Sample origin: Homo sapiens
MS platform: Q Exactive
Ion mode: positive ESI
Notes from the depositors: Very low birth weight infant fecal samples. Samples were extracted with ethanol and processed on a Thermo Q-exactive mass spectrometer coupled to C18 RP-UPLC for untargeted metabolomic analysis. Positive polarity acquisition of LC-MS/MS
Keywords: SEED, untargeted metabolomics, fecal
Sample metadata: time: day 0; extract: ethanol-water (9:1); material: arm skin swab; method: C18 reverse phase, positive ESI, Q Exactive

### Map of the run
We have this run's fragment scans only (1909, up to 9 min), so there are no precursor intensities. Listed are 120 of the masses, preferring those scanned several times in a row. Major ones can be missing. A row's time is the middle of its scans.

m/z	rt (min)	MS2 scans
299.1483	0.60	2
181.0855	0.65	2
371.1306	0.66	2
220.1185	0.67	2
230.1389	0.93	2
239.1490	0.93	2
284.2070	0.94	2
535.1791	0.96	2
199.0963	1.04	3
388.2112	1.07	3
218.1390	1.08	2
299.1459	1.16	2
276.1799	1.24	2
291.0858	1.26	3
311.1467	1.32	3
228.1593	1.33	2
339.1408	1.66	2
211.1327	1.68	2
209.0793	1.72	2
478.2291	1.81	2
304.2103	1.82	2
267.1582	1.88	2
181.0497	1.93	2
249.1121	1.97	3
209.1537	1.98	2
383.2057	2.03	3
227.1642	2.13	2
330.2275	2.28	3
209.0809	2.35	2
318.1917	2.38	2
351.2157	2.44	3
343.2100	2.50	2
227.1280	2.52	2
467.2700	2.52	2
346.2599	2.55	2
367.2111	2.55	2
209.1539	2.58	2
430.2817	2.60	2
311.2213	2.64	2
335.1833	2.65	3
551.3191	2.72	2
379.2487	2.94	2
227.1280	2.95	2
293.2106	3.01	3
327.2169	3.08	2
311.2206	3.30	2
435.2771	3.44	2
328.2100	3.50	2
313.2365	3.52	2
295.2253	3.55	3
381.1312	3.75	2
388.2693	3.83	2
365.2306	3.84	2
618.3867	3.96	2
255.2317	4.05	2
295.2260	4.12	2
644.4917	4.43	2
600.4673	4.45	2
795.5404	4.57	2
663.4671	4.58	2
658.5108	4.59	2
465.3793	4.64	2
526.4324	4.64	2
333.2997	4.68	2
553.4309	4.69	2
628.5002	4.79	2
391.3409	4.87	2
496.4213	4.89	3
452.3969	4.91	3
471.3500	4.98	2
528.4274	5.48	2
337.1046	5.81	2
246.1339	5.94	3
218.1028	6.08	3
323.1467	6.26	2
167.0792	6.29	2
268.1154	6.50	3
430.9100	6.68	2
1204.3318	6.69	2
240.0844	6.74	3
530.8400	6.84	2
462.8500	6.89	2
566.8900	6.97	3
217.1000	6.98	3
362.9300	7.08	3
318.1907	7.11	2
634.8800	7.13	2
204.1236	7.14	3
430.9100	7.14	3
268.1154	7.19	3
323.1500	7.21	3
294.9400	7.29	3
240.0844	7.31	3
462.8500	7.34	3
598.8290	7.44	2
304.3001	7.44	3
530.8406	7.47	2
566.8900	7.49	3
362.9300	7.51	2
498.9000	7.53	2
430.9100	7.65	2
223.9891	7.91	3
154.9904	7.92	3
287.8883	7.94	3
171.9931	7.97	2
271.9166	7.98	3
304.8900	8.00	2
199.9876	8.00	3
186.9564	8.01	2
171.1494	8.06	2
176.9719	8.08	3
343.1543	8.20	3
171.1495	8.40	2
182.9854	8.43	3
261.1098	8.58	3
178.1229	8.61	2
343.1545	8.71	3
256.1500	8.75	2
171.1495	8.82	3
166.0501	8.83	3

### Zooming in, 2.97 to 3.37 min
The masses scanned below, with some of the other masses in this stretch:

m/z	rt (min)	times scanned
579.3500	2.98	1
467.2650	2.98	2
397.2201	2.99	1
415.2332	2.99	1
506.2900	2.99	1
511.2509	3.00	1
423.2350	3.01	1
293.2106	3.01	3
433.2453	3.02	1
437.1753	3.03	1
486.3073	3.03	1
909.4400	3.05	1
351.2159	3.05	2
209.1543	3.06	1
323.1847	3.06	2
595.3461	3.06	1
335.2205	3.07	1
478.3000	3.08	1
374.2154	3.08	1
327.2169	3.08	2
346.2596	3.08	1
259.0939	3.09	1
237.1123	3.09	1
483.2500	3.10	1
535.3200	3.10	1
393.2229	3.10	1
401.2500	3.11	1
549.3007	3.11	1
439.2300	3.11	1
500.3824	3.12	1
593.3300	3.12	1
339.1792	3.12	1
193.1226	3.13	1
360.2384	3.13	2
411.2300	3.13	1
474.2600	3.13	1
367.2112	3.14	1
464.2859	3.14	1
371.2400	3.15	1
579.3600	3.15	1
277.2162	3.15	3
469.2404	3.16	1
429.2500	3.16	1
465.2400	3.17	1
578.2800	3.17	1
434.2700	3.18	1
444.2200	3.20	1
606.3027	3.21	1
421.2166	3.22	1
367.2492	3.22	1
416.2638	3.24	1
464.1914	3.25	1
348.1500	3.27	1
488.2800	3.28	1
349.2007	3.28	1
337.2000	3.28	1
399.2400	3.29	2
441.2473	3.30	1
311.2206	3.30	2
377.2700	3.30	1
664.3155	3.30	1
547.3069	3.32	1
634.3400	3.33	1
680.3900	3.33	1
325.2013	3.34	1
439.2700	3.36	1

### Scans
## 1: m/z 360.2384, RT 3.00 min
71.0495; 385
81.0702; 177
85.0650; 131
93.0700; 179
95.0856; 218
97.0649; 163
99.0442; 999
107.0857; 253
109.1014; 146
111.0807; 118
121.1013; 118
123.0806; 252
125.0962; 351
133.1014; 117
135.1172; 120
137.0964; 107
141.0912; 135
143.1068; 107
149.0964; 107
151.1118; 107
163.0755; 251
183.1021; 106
Ion C18H34NO6+, likely [M+NH4]+ of C18H30O6; structure open. (p = 0.97).
Peak formulas, by exact mass: 183.1021 C10H15O3+ | 163.0755 C10H11O2+ | 151.1118 C10H15O+ | 149.0964 C10H13O+ | 143.1068 C8H15O2+ | 141.0912 C8H13O2+ | 137.0964 C9H13O+ | 135.1172 C10H15+ | 133.1014 C10H13+ | 111.0807 C7H11O+ | 109.1014 C8H13+ | 107.0857 C8H11+ | 99.0442 C5H7O2+ | 97.0649 C6H9O+ | 95.0856 C7H11+ | 93.0700 C7H9+ | 85.0650 C5H9O+ | 81.0702 C6H9+ | 71.0495 C4H7O+

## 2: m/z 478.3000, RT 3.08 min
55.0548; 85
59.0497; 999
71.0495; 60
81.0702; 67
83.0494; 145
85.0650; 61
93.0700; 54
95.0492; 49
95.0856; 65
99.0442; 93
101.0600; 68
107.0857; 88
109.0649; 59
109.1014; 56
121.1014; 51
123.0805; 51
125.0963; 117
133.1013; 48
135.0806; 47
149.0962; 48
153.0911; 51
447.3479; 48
Ion C23H44NO9+, likely [M+NH4]+ of C23H40O9; structure open. (p = 0.86).
Peak formulas, by exact mass: 153.0911 C9H13O2+ | 149.0962 C10H13O+ | 135.0806 C9H11O+ | 133.1013 C10H13+ | 109.1014 C8H13+ | 109.0649 C7H9O+ | 107.0857 C8H11+ | 101.0600 C5H9O2+ | 99.0442 C5H7O2+ | 95.0856 C7H11+ | 95.0492 C6H7O+ | 93.0700 C7H9+ | 85.0650 C5H9O+ | 83.0494 C5H7O+ | 81.0702 C6H9+ | 71.0495 C4H7O+ | 59.0497 C3H7O+ | 55.0548 C4H7+

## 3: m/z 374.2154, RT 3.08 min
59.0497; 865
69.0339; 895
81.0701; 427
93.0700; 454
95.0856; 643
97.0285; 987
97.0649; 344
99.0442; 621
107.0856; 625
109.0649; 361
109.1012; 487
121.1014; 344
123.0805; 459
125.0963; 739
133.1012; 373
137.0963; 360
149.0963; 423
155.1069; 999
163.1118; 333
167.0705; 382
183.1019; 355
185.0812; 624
Tentative composition C18H32NO7+. This scan alone may not settle the call. (p = 0.71).
Peak formulas, by exact mass: 185.0812 C9H13O4+ | 183.1019 C10H15O3+ | 167.0705 C9H11O3+ | 163.1118 C11H15O+ | 155.1069 C9H15O2+ | 149.0963 C10H13O+ | 137.0963 C9H13O+ | 133.1012 C10H13+ | 109.1012 C8H13+ | 109.0649 C7H9O+ | 107.0856 C8H11+ | 99.0442 C5H7O2+ | 97.0649 C6H9O+ | 97.0285 C5H5O2+ | 95.0856 C7H11+ | 93.0700 C7H9+ | 81.0701 C6H9+ | 69.0339 C4H5O+ | 59.0497 C3H7O+

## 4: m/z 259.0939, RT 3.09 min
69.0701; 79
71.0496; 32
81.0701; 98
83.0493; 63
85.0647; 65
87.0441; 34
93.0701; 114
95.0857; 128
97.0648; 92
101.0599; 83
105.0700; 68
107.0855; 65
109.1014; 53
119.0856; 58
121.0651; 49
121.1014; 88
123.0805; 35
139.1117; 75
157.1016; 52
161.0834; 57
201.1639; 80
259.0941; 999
Ion C13H16NaO4+, likely [M+Na]+ of C13H16O4; structure open. (p = 0.87).
Peak formulas, by exact mass: 259.0941 precursor | 157.1016 C12H13+ | 139.1117 C9H15O+ | 121.0651 C8H9O+ | 119.0856 C9H11+ | 109.1014 C8H13+ | 107.0855 C8H11+ | 105.0700 C8H9+ | 101.0599 C5H9O2+ | 97.0648 C6H9O+ | 95.0857 C7H11+ | 93.0701 C7H9+ | 87.0441 C4H7O2+ | 85.0647 C5H9O+ | 83.0493 C5H7O+ | 81.0701 C6H9+ | 71.0496 C4H7O+ | 69.0701 C5H9+

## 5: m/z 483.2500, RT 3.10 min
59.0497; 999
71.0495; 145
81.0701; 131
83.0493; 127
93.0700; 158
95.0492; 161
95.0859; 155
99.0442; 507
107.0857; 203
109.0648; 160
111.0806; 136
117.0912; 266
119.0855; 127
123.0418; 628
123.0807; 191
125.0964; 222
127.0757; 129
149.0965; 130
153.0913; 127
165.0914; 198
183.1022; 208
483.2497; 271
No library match. No confident formula. Low-mass fragments fit 119.0855 C9H11+, 107.0857 C8H11+, 95.0859 C7H11+, 93.0700 C7H9+, 81.0701 C6H9+, 59.0497 C3H7O+.

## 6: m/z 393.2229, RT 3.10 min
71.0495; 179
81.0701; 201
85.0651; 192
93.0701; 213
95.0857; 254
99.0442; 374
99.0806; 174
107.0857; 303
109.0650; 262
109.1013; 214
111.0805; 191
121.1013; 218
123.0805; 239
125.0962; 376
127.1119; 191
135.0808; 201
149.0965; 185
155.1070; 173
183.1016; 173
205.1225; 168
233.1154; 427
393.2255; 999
Tentative composition C20H34NaO6+. This scan alone may not settle the call. (p = 0.73).
Peak formulas, by exact mass: 393.2255 precursor | 233.1154 C12H18NaO3+ | 205.1225 C13H17O2+ | 183.1016 C10H15O3+ | 155.1070 C9H15O2+ | 149.0965 C10H13O+ | 135.0808 C9H11O+ | 127.1119 C8H15O+ | 111.0805 C7H11O+ | 109.1013 C8H13+ | 109.0650 C7H9O+ | 107.0857 C8H11+ | 99.0806 C6H11O+ | 99.0442 C5H7O2+ | 95.0857 C7H11+ | 93.0701 C7H9+ | 85.0651 C5H9O+ | 81.0701 C6H9+ | 71.0495 C4H7O+

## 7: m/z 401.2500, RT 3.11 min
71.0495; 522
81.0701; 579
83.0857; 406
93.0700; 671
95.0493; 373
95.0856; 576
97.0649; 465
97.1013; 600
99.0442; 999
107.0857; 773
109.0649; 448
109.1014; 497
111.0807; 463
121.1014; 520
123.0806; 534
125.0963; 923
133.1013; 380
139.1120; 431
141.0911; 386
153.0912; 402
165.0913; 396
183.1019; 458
Tentative composition C21H37O7+. This scan alone may not settle the call. (p = 0.73).
Peak formulas, by exact mass: 183.1019 C10H15O3+ | 165.0913 C10H13O2+ | 153.0912 C9H13O2+ | 141.0911 C8H13O2+ | 139.1120 C9H15O+ | 133.1013 C10H13+ | 111.0807 C7H11O+ | 109.1014 C8H13+ | 109.0649 C7H9O+ | 107.0857 C8H11+ | 99.0442 C5H7O2+ | 97.1013 C7H13+ | 97.0649 C6H9O+ | 95.0856 C7H11+ | 95.0493 C6H7O+ | 93.0700 C7H9+ | 83.0857 C6H11+ | 81.0701 C6H9+ | 71.0495 C4H7O+

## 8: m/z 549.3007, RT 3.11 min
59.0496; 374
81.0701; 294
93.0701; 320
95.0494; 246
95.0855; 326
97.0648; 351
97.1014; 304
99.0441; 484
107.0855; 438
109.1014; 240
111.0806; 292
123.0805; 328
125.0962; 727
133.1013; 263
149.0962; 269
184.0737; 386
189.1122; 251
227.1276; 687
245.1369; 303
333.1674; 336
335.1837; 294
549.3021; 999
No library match. Formula candidates: C28H46NaO9+, score 0.10. Low-mass fragments fit 133.1013 C10H13+, 109.1014 C8H13+, 107.0855 C8H11+, 97.1014 C7H13+, 95.0855 C7H11+, 93.0701 C7H9+, 81.0701 C6H9+, 59.0496 C3H7O+.

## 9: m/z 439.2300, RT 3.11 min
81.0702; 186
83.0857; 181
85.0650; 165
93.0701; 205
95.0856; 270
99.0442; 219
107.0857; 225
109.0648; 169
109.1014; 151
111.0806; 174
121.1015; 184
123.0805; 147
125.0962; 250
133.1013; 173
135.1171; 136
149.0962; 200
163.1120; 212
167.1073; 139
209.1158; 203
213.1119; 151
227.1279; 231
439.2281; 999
Ion C21H36NaO8+, likely [M+Na]+ of C21H36O8; structure open. This scan alone may not settle the call. (p = 0.87).
Peak formulas, by exact mass: 439.2281 precursor | 227.1279 C12H19O4+ | 213.1119 C11H17O4+ | 209.1158 C10H18NaO3+ | 167.1073 C10H15O2+ | 163.1120 C11H15O+ | 149.0962 C10H13O+ | 135.1171 C10H15+ | 133.1013 C10H13+ | 111.0806 C7H11O+ | 109.1014 C8H13+ | 109.0648 C7H9O+ | 107.0857 C8H11+ | 99.0442 C5H7O2+ | 95.0856 C7H11+ | 93.0701 C7H9+ | 85.0650 C5H9O+ | 83.0857 C6H11+ | 81.0702 C6H9+

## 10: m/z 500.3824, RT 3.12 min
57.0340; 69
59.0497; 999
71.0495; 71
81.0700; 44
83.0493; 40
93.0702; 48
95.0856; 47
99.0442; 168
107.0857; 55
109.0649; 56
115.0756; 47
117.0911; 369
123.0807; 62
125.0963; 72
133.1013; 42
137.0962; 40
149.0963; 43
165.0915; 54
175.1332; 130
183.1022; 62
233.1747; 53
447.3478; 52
Tentatively PPG (8), CC(O)COC(C)COC(C)COC(C)COC(C)COC(C)COC(C)COC(C)CO (C24H50O9, [M+NH4]+). (p = 0.59).
Candidates for C24H50O9 [M+NH4]+, with the chance of each: PPG (8), CC(O)COC(C)COC(C)COC(C)COC(C)COC(C)COC(C)COC(C)CO (59%) | CC(O)COC(C)COC(C)COC(C)COCC(C)OCC(C)OCC(C)OCC(C)O (8%) | none of these (33%)
Peak formulas, by exact mass: 233.1747 C12H25O4+ | 183.1022 C10H15O3+ | 175.1332 C9H19O3+ | 165.0915 C10H13O2+ | 149.0963 C10H13O+ | 137.0962 C9H13O+ | 133.1013 C10H13+ | 117.0911 C6H13O2+ | 115.0756 C6H11O2+ | 109.0649 C7H9O+ | 107.0857 C8H11+ | 99.0442 C5H7O2+ | 95.0856 C7H11+ | 93.0702 C7H9+ | 81.0700 C6H9+ | 71.0495 C4H7O+ | 59.0497 C3H7O+ | 57.0340 C3H5O+

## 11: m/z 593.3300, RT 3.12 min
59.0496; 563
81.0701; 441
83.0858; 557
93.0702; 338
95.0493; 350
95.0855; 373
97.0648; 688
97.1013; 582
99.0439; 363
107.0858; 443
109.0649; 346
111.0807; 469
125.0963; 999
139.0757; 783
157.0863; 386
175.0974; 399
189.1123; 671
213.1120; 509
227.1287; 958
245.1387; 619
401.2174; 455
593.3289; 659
Ion C30H50NaO10+, likely [M+Na]+ of C30H50O10; structure open. Another ion of the same compound would help confirm this. (p = 0.70).
Peak formulas, by exact mass: 593.3289 precursor | 245.1387 C12H21O5+ | 227.1287 C12H19O4+ | 213.1120 C11H17O4+ | 189.1123 C9H17O4+ | 175.0974 C8H15O4+ | 157.0863 C8H13O3+ | 139.0757 C8H11O2+ | 111.0807 C7H11O+ | 109.0649 C7H9O+ | 107.0858 C8H11+ | 99.0439 C5H7O2+ | 97.1013 C7H13+ | 97.0648 C6H9O+ | 95.0855 C7H11+ | 95.0493 C6H7O+ | 93.0702 C7H9+ | 83.0858 C6H11+ | 81.0701 C6H9+ | 59.0496 C3H7O+

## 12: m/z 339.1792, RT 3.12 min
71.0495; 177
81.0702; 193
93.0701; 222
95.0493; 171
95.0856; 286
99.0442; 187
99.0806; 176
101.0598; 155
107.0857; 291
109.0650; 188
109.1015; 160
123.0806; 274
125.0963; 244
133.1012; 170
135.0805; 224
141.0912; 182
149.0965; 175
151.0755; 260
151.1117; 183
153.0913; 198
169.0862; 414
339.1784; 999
Tentative composition C16H28NaO6+. Another ion of the same compound would help confirm this. (p = 0.69).
Peak formulas, by exact mass: 339.1784 precursor | 169.0862 C9H13O3+ | 153.0913 C9H13O2+ | 151.1117 C10H15O+ | 151.0755 C9H11O2+ | 149.0965 C10H13O+ | 141.0912 C8H13O2+ | 135.0805 C9H11O+ | 133.1012 C10H13+ | 109.1015 C8H13+ | 109.0650 C7H9O+ | 107.0857 C8H11+ | 101.0598 C5H9O2+ | 99.0806 C6H11O+ | 99.0442 C5H7O2+ | 95.0856 C7H11+ | 95.0493 C6H7O+ | 93.0701 C7H9+ | 81.0702 C6H9+ | 71.0495 C4H7O+

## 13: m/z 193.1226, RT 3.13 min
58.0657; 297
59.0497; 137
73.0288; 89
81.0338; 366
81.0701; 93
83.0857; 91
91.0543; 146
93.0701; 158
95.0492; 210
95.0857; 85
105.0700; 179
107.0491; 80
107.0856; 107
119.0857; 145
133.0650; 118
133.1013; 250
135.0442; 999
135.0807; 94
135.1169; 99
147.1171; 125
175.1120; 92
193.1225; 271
Ion C12H17O2+, likely [M+H]+ of C12H16O2; structure open. (p = 0.89).
Peak formulas, by exact mass: 193.1225 precursor | 175.1120 C12H15O+ loss of H2O | 147.1171 C11H15+ loss of CH2O2 | 135.1169 C10H15+ loss of C2H2O2 | 135.0807 C9H11O+ loss of C3H6O | 135.0442 C8H7O2+ loss of C4H10 | 133.1013 C10H13+ loss of C2H4O2 | 133.0650 C9H9O+ loss of C3H8O | 119.0857 C9H11+ loss of C3H6O2 | 107.0856 C8H11+ loss of C4H6O2 | 107.0491 C7H7O+ loss of C5H10O | 105.0700 C8H9+ loss of C4H8O2 | 95.0857 C7H11+ loss of C5H6O2 | 95.0492 C6H7O+ loss of C6H10O | 93.0701 C7H9+ | 91.0543 C7H7+ | 83.0857 C6H11+ | 81.0701 C6H9+ | 81.0338 C5H5O+ | 73.0288 C3H5O2+ | 59.0497 C3H7O+

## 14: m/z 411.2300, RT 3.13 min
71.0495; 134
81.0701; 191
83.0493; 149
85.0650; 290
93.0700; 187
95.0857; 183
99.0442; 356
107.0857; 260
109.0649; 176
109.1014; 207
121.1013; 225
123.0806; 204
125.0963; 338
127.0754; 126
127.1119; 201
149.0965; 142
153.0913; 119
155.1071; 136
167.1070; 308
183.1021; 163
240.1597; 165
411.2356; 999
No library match. Formula candidates: C29H31O2+, score 0.18. Low-mass fragments fit 109.1014 C8H13+, 107.0857 C8H11+, 95.0857 C7H11+, 93.0700 C7H9+, 81.0701 C6H9+.

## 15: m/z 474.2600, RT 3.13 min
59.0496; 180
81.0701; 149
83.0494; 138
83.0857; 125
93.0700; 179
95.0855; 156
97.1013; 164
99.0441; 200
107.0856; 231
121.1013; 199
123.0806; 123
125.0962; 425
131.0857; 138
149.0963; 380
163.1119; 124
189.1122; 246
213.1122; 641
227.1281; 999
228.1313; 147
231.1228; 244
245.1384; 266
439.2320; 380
Tentative composition C21H42NNaO7P+. The call may need more than this one scan. (p = 0.67).
Peak formulas, by exact mass: 227.1281 C12H19O4+ | 213.1122 C11H17O4+ | 189.1122 C9H17O4+ | 163.1119 C11H15O+ | 149.0963 C10H13O+ | 131.0857 C10H11+ | 107.0856 C8H11+ | 99.0441 C5H7O2+ | 97.1013 C7H13+ | 95.0855 C7H11+ | 93.0700 C7H9+ | 83.0857 C6H11+ | 83.0494 C5H7O+ | 81.0701 C6H9+ | 59.0496 C3H7O+

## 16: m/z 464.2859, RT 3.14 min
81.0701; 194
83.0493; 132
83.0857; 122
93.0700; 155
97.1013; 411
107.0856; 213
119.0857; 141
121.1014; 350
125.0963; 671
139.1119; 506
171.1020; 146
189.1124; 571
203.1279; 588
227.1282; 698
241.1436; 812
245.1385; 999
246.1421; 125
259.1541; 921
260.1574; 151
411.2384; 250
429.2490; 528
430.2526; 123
Tentative composition C22H42NO9+.
Peak formulas, by exact mass: 429.2490 C22H37O8+ loss of H2O + NH3 | 411.2384 C22H35O7+ loss of 2 H2O + NH3 | 259.1541 C13H23O5+ | 245.1385 C12H21O5+ | 241.1436 C13H21O4+ | 227.1282 C12H19O4+ | 203.1279 C10H19O4+ | 189.1124 C9H17O4+ | 171.1020 C9H15O3+ | 139.1119 C9H15O+ | 119.0857 C9H11+ | 107.0856 C8H11+ | 97.1013 C7H13+ | 93.0700 C7H9+ | 83.0857 C6H11+ | 83.0493 C5H7O+ | 81.0701 C6H9+

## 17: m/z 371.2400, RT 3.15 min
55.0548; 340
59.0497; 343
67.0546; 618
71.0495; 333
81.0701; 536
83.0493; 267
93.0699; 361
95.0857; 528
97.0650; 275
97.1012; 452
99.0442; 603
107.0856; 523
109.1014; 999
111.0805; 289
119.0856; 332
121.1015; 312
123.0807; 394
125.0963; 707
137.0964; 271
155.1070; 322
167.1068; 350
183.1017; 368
Tentative composition C20H35O6+. Another ion of the same compound would help confirm this. (p = 0.75).
Peak formulas, by exact mass: 183.1017 C10H15O3+ | 167.1068 C10H15O2+ | 155.1070 C9H15O2+ | 137.0964 C9H13O+ | 119.0856 C9H11+ | 111.0805 C7H11O+ | 109.1014 C8H13+ | 107.0856 C8H11+ | 99.0442 C5H7O2+ | 97.1012 C7H13+ | 97.0650 C6H9O+ | 95.0857 C7H11+ | 93.0699 C7H9+ | 83.0493 C5H7O+ | 81.0701 C6H9+ | 71.0495 C4H7O+ | 67.0546 C5H7+ | 59.0497 C3H7O+ | 55.0548 C4H7+

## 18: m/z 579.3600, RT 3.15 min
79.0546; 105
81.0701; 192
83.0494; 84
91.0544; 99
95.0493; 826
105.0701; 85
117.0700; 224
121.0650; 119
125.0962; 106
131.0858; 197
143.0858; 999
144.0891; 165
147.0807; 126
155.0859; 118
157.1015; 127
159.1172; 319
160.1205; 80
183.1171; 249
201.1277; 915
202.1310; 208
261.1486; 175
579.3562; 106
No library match. No confident formula. Low-mass fragments fit 159.1172 C12H15+, 157.1015 C12H13+, 155.0859 C12H11+, 143.0858 C11H11+, 131.0858 C10H11+, 117.0700 C9H9+, 105.0701 C8H9+, 91.0544 C7H7+, 81.0701 C6H9+, 79.0546 C6H7+.

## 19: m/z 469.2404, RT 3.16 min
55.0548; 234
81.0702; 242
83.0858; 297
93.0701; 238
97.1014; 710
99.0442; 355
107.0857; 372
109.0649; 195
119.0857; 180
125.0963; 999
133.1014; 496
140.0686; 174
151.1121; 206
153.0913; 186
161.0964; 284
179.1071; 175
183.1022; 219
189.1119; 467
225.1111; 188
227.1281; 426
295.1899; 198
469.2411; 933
Tentative composition C24H37O9+. (p = 0.57).
Peak formulas, by exact mass: 469.2411 precursor | 295.1899 C17H27O4+ | 227.1281 C12H19O4+ | 225.1111 C12H17O4+ | 189.1119 C9H17O4+ | 183.1022 C10H15O3+ | 179.1071 C11H15O2+ | 161.0964 C11H13O+ | 153.0913 C9H13O2+ | 151.1121 C10H15O+ | 133.1014 C10H13+ | 119.0857 C9H11+ | 109.0649 C7H9O+ | 107.0857 C8H11+ | 99.0442 C5H7O2+ | 97.1014 C7H13+ | 93.0701 C7H9+ | 83.0858 C6H11+ | 81.0702 C6H9+ | 55.0548 C4H7+

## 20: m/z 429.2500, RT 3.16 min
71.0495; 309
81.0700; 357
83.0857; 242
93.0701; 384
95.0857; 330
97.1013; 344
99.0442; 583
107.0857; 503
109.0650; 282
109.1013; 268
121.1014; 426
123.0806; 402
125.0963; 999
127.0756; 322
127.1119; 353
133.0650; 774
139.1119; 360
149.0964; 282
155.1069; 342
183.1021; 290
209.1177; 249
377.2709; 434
Composition C22H37O8+; not identified further. This scan alone may not settle the call. (p = 0.94).
Peak formulas, by exact mass: 209.1177 C12H17O3+ | 183.1021 C10H15O3+ | 155.1069 C9H15O2+ | 149.0964 C10H13O+ | 139.1119 C9H15O+ | 133.0650 C9H9O+ | 127.1119 C8H15O+ | 127.0756 C7H11O2+ | 109.1013 C8H13+ | 109.0650 C7H9O+ | 107.0857 C8H11+ | 99.0442 C5H7O2+ | 97.1013 C7H13+ | 95.0857 C7H11+ | 93.0701 C7H9+ | 83.0857 C6H11+ | 81.0700 C6H9+ | 71.0495 C4H7O+

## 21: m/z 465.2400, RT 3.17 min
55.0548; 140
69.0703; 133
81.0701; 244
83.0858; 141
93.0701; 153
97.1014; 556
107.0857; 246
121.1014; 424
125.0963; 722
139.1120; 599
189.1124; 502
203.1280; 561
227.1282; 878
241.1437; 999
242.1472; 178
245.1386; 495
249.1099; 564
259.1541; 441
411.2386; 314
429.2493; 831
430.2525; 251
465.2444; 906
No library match. No confident formula. Low-mass fragments fit 107.0857 C8H11+, 97.1014 C7H13+, 93.0701 C7H9+, 83.0858 C6H11+, 81.0701 C6H9+, 69.0703 C5H9+, 55.0548 C4H7+.

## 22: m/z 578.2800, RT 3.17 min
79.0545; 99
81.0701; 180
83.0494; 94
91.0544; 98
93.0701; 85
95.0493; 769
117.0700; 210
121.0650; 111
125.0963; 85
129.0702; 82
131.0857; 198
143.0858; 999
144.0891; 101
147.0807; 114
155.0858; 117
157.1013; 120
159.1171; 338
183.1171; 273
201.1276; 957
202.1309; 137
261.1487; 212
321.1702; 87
Ion C26H44NO13+, likely [M+NH4]+ of C26H40O13; structure open. (p = 0.88).
Peak formulas, by exact mass: 321.1702 C18H25O5+ | 261.1487 C16H21O3+ | 201.1276 C14H17O+ | 183.1171 C14H15+ | 159.1171 C12H15+ | 157.1013 C12H13+ | 155.0858 C12H11+ | 147.0807 C10H11O+ | 143.0858 C11H11+ | 131.0857 C10H11+ | 129.0702 C10H9+ | 121.0650 C8H9O+ | 117.0700 C9H9+ | 95.0493 C6H7O+ | 93.0701 C7H9+ | 91.0544 C7H7+ | 83.0494 C5H7O+ | 81.0701 C6H9+ | 79.0545 C6H7+

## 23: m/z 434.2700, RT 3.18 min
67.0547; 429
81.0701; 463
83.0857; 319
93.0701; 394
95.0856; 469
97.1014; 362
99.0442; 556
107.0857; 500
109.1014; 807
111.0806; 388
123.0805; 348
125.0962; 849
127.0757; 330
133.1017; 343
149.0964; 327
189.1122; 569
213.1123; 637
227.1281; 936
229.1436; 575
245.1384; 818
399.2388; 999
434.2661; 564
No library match. No confident formula. Low-mass fragments fit 133.1017 C10H13+, 109.1014 C8H13+, 107.0857 C8H11+, 97.1014 C7H13+, 95.0856 C7H11+, 93.0701 C7H9+, 83.0857 C6H11+, 81.0701 C6H9+, 67.0547 C5H7+.

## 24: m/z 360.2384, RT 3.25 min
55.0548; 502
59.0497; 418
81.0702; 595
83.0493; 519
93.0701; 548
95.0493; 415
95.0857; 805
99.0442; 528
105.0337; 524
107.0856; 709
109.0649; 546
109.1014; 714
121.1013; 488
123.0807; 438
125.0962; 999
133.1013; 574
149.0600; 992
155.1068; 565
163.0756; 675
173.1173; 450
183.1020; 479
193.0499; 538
Ion C18H34NO6+, likely [M+NH4]+ of C18H30O6; structure open. (p = 0.81).
Peak formulas, by exact mass: 193.0499 C10H9O4+ | 183.1020 C10H15O3+ | 173.1173 C9H17O3+ | 163.0756 C10H11O2+ | 155.1068 C9H15O2+ | 149.0600 C9H9O2+ | 133.1013 C10H13+ | 109.1014 C8H13+ | 109.0649 C7H9O+ | 107.0856 C8H11+ | 105.0337 C7H5O+ | 99.0442 C5H7O2+ | 95.0857 C7H11+ | 95.0493 C6H7O+ | 93.0701 C7H9+ | 83.0493 C5H7O+ | 81.0702 C6H9+ | 59.0497 C3H7O+ | 55.0548 C4H7+

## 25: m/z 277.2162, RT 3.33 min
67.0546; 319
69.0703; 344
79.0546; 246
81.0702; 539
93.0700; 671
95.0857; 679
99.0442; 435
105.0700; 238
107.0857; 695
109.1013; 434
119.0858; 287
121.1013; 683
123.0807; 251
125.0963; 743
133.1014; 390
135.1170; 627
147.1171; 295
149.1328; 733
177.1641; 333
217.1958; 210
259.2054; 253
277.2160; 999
Composition C18H29O2+; not identified further. (p = 1.00).
Peak formulas, by exact mass: 277.2160 precursor | 259.2054 C18H27O+ loss of H2O | 217.1958 C16H25+ loss of C2H4O2 | 177.1641 C13H21+ | 149.1328 C11H17+ | 147.1171 C11H15+ | 135.1170 C10H15+ | 133.1014 C10H13+ | 119.0858 C9H11+ | 109.1013 C8H13+ | 107.0857 C8H11+ | 105.0700 C8H9+ | 99.0442 C5H7O2+ | 95.0857 C7H11+ | 93.0700 C7H9+ | 81.0702 C6H9+ | 79.0546 C6H7+ | 69.0703 C5H9+ | 67.0546 C5H7+

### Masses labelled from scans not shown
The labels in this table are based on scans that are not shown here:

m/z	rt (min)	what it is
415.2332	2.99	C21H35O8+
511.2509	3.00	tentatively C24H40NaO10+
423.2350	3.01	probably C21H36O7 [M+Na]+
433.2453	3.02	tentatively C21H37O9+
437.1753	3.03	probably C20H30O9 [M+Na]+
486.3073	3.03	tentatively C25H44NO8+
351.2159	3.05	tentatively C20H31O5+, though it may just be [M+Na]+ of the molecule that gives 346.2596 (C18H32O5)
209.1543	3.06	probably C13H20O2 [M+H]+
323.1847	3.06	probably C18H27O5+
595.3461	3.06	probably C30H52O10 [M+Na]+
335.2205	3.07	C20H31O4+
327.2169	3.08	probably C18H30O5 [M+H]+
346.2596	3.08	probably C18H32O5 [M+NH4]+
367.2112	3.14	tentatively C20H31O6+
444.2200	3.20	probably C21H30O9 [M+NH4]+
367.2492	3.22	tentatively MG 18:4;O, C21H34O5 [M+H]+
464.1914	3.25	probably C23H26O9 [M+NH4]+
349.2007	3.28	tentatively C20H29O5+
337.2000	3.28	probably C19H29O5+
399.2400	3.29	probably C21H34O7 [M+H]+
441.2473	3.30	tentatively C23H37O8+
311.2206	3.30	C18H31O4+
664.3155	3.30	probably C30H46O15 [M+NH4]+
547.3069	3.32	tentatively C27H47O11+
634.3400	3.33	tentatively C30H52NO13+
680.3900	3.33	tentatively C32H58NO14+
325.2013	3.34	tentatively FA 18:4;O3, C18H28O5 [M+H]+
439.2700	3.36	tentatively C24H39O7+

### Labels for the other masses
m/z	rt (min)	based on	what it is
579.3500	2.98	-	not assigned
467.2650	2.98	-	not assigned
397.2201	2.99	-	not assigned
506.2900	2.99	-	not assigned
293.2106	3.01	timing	probably [M+H-2H2O]+ of the molecule that gives 346.2596 (C18H32O5)
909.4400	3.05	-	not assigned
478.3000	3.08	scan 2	probably C23H40O9 [M+NH4]+
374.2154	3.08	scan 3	tentatively C18H32NO7+
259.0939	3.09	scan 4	probably C13H16O4 [M+Na]+
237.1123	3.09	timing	probably [M+H]+ of the molecule that gives 259.0939 (C13H16O4)
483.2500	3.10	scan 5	not assigned
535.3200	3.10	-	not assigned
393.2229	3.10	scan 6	tentatively C20H34NaO6+
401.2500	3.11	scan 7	tentatively C21H37O7+
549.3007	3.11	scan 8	not assigned
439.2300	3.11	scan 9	probably C21H36O8 [M+Na]+
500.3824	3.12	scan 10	tentatively PPG (8), C24H50O9 [M+NH4]+, usually a lab contaminant
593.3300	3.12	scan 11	probably C30H50O10 [M+Na]+
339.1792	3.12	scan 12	tentatively C16H28NaO6+
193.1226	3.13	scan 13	probably C12H16O2 [M+H]+
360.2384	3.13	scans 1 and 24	probably C18H30O6 [M+NH4]+
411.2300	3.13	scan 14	not assigned
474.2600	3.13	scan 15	tentatively C21H42NNaO7P+
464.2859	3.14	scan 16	tentatively C22H42NO9+
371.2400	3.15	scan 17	tentatively C20H35O6+
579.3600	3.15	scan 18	not assigned
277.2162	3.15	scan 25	C18H29O2+
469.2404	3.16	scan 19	tentatively C24H37O9+
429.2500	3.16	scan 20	probably C22H37O8+
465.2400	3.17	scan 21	not assigned
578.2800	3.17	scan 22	probably C26H40O13 [M+NH4]+
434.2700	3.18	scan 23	not assigned
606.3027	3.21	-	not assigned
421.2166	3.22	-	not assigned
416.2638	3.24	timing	probably [M+NH4]+ of the molecule that gives 399.2400 (C21H34O7)
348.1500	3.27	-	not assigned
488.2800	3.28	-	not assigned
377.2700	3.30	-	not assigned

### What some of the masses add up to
- At 3.08 min, 2 masses probably come from one molecule, C18H32O5: 346.2596 [M+NH4]+ and 293.2106 [M+H-2H2O]+.
- At 3.09 min, 2 masses probably come from one molecule, C13H16O4: 259.0939 [M+Na]+ and 237.1123 [M+H]+.
- At 3.29 min, 2 masses probably come from one molecule, C21H34O7: 399.2400 [M+H]+ and 416.2638 [M+NH4]+.